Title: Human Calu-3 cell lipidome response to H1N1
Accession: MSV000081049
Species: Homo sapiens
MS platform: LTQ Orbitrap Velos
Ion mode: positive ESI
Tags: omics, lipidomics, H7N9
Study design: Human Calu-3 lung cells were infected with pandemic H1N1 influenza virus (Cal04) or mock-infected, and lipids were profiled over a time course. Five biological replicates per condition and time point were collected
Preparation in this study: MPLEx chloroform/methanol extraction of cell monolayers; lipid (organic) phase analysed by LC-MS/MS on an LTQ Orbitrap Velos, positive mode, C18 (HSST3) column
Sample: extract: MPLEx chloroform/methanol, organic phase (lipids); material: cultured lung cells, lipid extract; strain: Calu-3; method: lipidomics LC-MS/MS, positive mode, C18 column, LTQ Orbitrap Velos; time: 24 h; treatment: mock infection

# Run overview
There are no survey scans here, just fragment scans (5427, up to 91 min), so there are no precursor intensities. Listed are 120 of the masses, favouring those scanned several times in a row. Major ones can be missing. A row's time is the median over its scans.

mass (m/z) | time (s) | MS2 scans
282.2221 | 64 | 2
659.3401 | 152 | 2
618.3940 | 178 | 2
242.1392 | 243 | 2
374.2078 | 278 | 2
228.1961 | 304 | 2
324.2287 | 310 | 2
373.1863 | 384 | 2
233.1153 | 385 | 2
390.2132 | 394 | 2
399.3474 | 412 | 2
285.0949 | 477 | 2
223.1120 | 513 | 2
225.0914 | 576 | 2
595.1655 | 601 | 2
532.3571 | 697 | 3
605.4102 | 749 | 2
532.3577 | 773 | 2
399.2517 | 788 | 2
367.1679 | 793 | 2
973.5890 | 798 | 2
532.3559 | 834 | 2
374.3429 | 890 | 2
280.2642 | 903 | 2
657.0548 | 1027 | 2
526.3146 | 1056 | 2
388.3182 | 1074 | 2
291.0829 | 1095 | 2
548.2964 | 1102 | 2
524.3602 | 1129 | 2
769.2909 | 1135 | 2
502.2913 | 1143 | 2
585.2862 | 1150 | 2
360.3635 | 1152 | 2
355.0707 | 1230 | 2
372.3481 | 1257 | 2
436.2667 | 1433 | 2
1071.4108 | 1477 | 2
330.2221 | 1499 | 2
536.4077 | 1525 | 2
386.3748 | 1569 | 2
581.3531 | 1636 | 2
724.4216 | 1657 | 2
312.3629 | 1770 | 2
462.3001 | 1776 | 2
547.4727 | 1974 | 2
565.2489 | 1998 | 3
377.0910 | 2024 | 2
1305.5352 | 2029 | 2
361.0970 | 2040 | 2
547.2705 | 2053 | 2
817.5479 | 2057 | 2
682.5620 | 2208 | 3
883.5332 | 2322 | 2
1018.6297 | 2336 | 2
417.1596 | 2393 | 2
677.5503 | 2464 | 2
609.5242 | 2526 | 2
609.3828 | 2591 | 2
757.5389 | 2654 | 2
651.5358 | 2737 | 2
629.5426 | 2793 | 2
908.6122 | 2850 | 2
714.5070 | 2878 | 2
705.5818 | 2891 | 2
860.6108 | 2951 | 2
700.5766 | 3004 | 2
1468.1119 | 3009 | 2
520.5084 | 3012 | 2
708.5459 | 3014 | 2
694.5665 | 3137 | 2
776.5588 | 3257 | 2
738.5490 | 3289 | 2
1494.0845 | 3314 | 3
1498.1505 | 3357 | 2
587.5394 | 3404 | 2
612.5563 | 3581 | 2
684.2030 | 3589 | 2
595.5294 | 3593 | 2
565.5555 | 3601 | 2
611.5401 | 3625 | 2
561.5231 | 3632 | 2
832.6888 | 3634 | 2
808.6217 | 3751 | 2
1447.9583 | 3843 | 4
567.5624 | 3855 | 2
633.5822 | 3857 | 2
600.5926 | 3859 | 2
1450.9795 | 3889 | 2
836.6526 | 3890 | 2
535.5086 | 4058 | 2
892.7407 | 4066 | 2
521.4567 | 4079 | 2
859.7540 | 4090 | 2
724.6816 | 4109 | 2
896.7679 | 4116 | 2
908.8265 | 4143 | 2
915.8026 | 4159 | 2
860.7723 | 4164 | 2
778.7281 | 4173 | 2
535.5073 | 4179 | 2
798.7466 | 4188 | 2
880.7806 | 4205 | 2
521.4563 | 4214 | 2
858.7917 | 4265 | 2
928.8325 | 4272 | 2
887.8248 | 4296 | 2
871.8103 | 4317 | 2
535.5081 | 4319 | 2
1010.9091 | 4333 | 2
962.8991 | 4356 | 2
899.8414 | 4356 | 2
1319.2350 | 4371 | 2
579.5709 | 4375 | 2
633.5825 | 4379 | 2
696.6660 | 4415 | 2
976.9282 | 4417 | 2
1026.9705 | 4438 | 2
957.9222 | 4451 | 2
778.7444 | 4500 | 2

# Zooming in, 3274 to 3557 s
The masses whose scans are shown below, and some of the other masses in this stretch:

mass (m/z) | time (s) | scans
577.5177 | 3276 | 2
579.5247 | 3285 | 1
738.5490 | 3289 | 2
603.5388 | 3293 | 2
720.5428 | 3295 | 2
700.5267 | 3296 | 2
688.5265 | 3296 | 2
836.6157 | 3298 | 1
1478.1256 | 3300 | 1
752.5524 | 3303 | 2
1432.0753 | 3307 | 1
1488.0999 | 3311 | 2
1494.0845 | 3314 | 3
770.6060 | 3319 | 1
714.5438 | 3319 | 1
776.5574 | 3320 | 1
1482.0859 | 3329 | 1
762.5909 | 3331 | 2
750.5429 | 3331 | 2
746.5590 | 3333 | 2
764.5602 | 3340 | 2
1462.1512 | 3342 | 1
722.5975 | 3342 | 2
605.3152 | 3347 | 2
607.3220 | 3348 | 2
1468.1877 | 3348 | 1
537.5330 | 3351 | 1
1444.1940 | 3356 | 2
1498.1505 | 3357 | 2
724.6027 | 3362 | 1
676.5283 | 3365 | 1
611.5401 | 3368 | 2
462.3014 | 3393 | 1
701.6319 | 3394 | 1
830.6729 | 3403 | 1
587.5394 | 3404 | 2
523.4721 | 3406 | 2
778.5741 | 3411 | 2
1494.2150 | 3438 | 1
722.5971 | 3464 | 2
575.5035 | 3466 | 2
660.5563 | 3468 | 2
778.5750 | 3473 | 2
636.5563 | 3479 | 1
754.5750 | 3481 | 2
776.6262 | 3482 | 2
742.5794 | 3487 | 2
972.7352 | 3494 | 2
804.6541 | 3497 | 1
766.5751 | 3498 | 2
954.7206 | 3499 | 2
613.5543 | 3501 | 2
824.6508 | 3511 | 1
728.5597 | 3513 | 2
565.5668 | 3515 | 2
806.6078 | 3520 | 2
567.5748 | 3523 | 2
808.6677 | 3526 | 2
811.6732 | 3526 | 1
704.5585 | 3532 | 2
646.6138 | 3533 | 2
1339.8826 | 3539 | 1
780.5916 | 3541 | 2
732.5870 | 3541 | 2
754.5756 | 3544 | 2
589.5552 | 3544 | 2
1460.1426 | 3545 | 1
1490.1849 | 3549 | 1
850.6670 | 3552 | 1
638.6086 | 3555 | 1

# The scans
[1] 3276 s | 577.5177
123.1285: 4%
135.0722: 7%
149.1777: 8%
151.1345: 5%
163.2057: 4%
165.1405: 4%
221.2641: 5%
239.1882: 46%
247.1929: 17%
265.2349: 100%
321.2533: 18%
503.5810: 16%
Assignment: Ion formula C37H69O4+; adduct and structure open. This scan alone may not settle the call.

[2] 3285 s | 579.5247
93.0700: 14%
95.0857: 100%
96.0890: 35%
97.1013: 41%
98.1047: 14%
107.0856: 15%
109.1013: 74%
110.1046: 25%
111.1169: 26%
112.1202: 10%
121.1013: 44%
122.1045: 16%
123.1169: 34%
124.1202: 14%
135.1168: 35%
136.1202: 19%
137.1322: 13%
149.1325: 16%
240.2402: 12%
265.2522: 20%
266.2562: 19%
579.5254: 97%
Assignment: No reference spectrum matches. No formula scored well. By mass alone: 149.1325 C11H17+, 137.1322 C10H17+, 135.1168 C10H15+, 123.1169 C9H15+, 121.1013 C9H13+, 111.1169 C8H15+, 109.1013 C8H13+, 107.0856 C8H11+, 97.1013 C7H13+, 95.0857 C7H11+, 93.0700 C7H9+.

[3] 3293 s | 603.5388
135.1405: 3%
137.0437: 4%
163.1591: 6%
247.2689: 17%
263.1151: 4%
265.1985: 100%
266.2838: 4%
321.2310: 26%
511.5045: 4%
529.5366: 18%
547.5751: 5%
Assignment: Ion formula C39H71O4+; adduct and structure open. This scan alone may not settle the call.

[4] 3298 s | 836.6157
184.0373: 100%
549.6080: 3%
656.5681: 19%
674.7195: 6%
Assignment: A weak lead: PC 40:5, C48H86NO8P, [M+H]+. Estimated probability 0.55.
Peak assignments: 184.0373: C4H11NO5P+

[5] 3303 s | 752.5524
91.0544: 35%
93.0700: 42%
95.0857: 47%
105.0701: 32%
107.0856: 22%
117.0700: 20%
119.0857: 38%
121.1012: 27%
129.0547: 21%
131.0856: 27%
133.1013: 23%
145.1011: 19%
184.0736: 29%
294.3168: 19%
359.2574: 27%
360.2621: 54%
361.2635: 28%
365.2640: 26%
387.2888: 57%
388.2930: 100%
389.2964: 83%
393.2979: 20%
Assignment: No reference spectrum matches. No formula scored well. By mass alone: 145.1011 C11H13+, 133.1013 C10H13+, 131.0856 C10H11+, 121.1012 C9H13+, 119.0857 C9H11+, 117.0700 C9H9+, 107.0856 C8H11+, 105.0701 C8H9+, 95.0857 C7H11+, 93.0700 C7H9+, 91.0544 C7H7+. Often a marker: 91.0544 (benzyl or tropylium); isomers are possible.

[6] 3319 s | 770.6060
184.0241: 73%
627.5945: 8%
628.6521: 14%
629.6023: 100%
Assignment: Best ion formula, uncertain: C44H85NO7P+. Estimated probability 0.72.
Peak assignments: 629.6023: C39H82O3P+ (loss of C5H3NO4)

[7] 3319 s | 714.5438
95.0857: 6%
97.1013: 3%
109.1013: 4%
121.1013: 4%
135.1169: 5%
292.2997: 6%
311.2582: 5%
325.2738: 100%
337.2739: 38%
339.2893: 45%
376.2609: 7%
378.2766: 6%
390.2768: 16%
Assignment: Ion C40H77NO7P+, likely [M+H]+ of C40H76NO7P; structure open. Estimated probability 0.99.
Peak assignments: 95.0857: C7H11+; 109.1013: C8H13+; 135.1169: C10H15+; 292.2997: C20H38N+; 311.2582: C19H35O3+; 325.2738: C20H37O3+; 337.2739: C21H37O3+; 339.2893: C21H39O3+; 376.2609: C19H39NO4P+; 378.2766: C19H41NO4P+; 390.2768: C20H41NO4P+

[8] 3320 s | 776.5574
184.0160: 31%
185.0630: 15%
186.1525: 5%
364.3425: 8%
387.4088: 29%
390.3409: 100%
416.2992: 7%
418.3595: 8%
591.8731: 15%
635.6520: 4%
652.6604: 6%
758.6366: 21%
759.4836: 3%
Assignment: Best ion formula, uncertain: C45H79NO7P+. Estimated probability 0.75. Class: Glycerophospholipids. This scan alone may not settle the call.
Peak assignments: 184.0160: C7H7NO3P+

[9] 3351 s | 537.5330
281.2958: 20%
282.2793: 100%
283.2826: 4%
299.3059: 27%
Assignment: Tentatively N-[2-(hexadecanoylamino)ethyl]hexadecanamide, CCCCCCCCCCCCCCCC(=O)NCCNC(=O)CCCCCCCCCCCCCCC or a related isomer (C34H68N2O2, [M+H]+). Estimated probability 0.68.
Peak assignments: 281.2958: C18H37N2+; 282.2793: C18H36NO+; 299.3059: C18H39N2O+

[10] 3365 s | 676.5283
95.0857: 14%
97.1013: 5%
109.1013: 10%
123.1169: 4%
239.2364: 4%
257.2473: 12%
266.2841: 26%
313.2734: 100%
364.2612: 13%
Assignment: Ion C37H75NO7P+, likely [M+H]+ of C37H74NO7P; structure open. Estimated probability 0.98. Class: Glycerophospholipids.
Peak assignments: 95.0857: C7H11+; 97.1013: C7H13+; 109.1013: C8H13+; 123.1169: C9H15+; 257.2473: C16H33O2+; 266.2841: C18H36N+; 313.2734: C19H37O3+; 364.2612: C18H39NO4P+

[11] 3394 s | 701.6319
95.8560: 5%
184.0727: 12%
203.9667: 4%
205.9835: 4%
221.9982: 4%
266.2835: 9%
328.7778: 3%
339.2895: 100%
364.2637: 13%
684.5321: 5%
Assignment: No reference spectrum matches. Candidate ion formulas, none certain: C41H86N2O4P+, score 0.14.

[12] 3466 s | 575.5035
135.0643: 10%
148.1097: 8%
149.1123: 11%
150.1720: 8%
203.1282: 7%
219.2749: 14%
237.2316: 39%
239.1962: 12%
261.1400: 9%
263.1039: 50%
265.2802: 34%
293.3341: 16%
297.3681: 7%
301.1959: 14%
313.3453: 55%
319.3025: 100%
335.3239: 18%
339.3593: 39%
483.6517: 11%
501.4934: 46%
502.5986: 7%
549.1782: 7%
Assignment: Ion formula C37H67O4+; adduct and structure open. This scan alone may not settle the call.

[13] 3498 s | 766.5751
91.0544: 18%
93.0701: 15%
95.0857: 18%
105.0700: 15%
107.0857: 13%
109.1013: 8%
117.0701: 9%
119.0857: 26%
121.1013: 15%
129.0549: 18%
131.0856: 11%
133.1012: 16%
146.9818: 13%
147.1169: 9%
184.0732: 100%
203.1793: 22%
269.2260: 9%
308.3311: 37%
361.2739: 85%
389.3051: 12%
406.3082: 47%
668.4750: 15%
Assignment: Ion formula C44H81NO7P+; adduct and structure open. Estimated probability 1.00.
Peak assignments: 91.0544: C7H7+; 93.0701: C7H9+; 95.0857: C7H11+; 105.0700: C8H9+; 107.0857: C8H11+; 109.1013: C8H13+; 117.0701: C9H9+; 119.0857: C9H11+; 121.1013: C9H13+; 129.0549: C6H9O3+; 131.0856: C10H11+; 133.1012: C10H13+; 147.1169: C11H15+; 184.0732: C5H15NO4P+; 203.1793: C15H23+; 269.2260: C20H29+; 308.3311: C21H42N+; 361.2739: C23H37O3+; 389.3051: C25H41O3+; 406.3082: C21H45NO4P+; 668.4750: C38H69O7P+•

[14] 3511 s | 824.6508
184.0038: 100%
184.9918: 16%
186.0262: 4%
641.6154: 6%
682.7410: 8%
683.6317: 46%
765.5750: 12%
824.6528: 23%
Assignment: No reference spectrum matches. No formula scored well. Losses from the precursor: C3H9N to 765.5750, C2H8NO4P to 683.6317.

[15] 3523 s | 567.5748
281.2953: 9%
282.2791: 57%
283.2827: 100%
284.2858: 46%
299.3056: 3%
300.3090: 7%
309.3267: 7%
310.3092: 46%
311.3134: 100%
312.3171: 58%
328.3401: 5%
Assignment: Ion formula C36H73N2O2+; adduct and structure open. What was isolated is the M+2 isotope of that ion.

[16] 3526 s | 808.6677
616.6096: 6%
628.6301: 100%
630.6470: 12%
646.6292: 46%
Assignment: Ion formula C48H90NO8+; adduct and structure open. This scan alone may not settle the call.

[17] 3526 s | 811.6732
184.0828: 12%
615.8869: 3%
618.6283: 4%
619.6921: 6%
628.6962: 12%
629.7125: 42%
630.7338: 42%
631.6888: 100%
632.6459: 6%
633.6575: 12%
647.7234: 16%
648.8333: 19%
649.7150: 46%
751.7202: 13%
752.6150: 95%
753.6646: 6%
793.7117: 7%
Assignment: Ion formula C47H92N2O6P+; adduct and structure open. This scan alone may not settle the call.

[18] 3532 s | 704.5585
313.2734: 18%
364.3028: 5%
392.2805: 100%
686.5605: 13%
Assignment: Ion formula C39H79NO7P+; adduct and structure open. This scan alone may not settle the call.

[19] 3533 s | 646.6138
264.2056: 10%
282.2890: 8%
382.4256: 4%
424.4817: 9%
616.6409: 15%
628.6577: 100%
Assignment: Ion formula C42H80NO3+; adduct and structure open. This scan alone may not settle the call. Some main peaks are unassigned, so the spectrum may be mixed.

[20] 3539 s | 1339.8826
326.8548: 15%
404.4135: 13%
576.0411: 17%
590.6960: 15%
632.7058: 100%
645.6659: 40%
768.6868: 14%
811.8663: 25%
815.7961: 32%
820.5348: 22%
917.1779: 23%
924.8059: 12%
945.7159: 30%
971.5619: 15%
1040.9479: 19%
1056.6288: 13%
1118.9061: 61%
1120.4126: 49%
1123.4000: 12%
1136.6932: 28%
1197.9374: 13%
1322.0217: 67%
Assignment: Best ion formula, uncertain: C68H127N2O23+. This ion alone may not settle the call. Some main peaks are unassigned, so the spectrum may be mixed.

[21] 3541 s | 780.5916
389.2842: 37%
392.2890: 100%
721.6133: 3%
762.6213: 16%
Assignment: Best ion formula, uncertain: C45H83NO7P+.

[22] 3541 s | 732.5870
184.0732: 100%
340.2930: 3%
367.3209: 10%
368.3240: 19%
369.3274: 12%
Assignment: Level 3: PC O-33:1 | C41H82NO7P | [M+H]+.
Peak assignments: 184.0732: C5H15NO4P+; 367.3209: C23H43O3+

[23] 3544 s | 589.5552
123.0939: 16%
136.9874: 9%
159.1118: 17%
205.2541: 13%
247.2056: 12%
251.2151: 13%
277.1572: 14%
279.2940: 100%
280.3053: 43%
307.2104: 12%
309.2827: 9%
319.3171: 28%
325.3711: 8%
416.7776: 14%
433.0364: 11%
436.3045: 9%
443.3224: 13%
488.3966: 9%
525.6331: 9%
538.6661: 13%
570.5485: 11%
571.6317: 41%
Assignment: Ion formula C39H73O3+; adduct and structure open. This scan alone may not settle the call.

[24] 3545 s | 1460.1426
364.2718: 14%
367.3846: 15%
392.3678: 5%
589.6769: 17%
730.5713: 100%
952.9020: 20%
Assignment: Best ion formula, uncertain: C82H161N2O14P2+. This ion alone may not settle the call. Some main peaks are unassigned, so the spectrum may be mixed.

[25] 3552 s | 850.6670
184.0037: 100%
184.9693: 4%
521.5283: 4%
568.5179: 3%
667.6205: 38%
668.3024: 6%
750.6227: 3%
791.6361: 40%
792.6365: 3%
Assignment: A weak lead: PC O-42:5, C50H92NO7P, [M+H]+. This scan alone may not settle the call. Estimated probability 0.59.
Peak assignments: 791.6361: C48H88O6P+ (loss of C2H5NO)

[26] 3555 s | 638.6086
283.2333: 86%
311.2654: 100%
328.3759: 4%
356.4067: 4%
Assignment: Ion formula C40H80NO4+; adduct and structure open. This scan alone may not settle the call. Some main peaks are unassigned, so the spectrum may be mixed.

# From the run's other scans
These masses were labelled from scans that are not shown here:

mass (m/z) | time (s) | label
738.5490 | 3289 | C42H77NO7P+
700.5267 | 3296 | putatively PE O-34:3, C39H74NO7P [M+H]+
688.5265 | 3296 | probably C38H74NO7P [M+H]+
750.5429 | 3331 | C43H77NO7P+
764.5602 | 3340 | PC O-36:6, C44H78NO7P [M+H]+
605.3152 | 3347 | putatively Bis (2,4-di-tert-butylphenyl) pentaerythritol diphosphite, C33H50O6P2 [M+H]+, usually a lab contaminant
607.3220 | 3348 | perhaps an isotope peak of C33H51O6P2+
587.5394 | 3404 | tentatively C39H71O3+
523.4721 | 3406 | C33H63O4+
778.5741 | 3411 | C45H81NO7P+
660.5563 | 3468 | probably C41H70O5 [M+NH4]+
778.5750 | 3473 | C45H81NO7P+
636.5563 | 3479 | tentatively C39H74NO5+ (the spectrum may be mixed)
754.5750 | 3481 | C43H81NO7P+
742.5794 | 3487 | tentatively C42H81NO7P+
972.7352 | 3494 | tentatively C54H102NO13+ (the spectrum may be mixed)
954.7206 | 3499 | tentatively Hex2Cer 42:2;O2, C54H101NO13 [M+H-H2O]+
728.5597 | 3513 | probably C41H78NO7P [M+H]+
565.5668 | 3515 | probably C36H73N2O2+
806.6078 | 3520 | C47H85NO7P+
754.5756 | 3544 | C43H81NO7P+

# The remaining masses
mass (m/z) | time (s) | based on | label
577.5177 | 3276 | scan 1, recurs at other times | probably C37H69O4+ (perhaps background, or a peak's tail)
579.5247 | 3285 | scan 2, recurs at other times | unknown (perhaps background, or a peak's tail)
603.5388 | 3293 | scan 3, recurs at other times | probably C39H71O4+ (perhaps background, or a peak's tail)
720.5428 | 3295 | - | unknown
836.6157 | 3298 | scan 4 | tentatively PC 40:5, C48H86NO8P [M+H]+
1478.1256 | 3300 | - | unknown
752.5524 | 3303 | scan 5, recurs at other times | unknown (perhaps background, or a peak's tail)
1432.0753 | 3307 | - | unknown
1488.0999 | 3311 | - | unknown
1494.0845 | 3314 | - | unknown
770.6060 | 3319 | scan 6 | tentatively C44H85NO7P+
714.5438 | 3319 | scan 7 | probably C40H76NO7P [M+H]+
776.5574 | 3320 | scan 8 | tentatively C45H79NO7P+
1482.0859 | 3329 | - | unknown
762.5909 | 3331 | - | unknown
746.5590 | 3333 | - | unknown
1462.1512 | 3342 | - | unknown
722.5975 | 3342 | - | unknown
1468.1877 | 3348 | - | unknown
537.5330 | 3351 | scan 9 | tentatively N-[2-(hexadecanoylamino)ethyl]hexadecanamide or an isomer, C34H68N2O2 [M+H]+, usually a lab contaminant
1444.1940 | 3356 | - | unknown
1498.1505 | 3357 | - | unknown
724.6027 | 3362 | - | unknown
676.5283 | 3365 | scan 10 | probably C37H74NO7P [M+H]+
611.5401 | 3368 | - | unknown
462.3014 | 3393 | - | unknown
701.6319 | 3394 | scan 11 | unknown
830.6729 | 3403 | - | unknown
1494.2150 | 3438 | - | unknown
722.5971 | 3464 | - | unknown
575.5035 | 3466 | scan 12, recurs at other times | probably C37H67O4+ (perhaps background, or a peak's tail)
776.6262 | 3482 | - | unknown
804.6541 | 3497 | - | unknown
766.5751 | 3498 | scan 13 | C44H81NO7P+
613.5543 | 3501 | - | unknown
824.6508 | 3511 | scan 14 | unknown
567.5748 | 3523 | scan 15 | perhaps an isotope peak of C36H73N2O2+
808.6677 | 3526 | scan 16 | probably C48H90NO8+
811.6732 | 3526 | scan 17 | probably C47H92N2O6P+
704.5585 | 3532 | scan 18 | probably C39H79NO7P+
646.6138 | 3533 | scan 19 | probably C42H80NO3+ (the spectrum may be mixed)
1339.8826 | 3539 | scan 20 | tentatively C68H127N2O23+ (the spectrum may be mixed)
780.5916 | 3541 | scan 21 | tentatively C45H83NO7P+
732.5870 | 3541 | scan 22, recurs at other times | PC O-33:1, C41H82NO7P [M+H]+ (perhaps background, or a peak's tail)
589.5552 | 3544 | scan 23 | probably C39H73O3+
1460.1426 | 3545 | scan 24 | tentatively C82H161N2O14P2+ (the spectrum may be mixed)
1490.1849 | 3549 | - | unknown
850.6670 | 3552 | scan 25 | tentatively PC O-42:5, C50H92NO7P [M+H]+
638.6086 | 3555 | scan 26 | probably C40H80NO4+ (the spectrum may be mixed)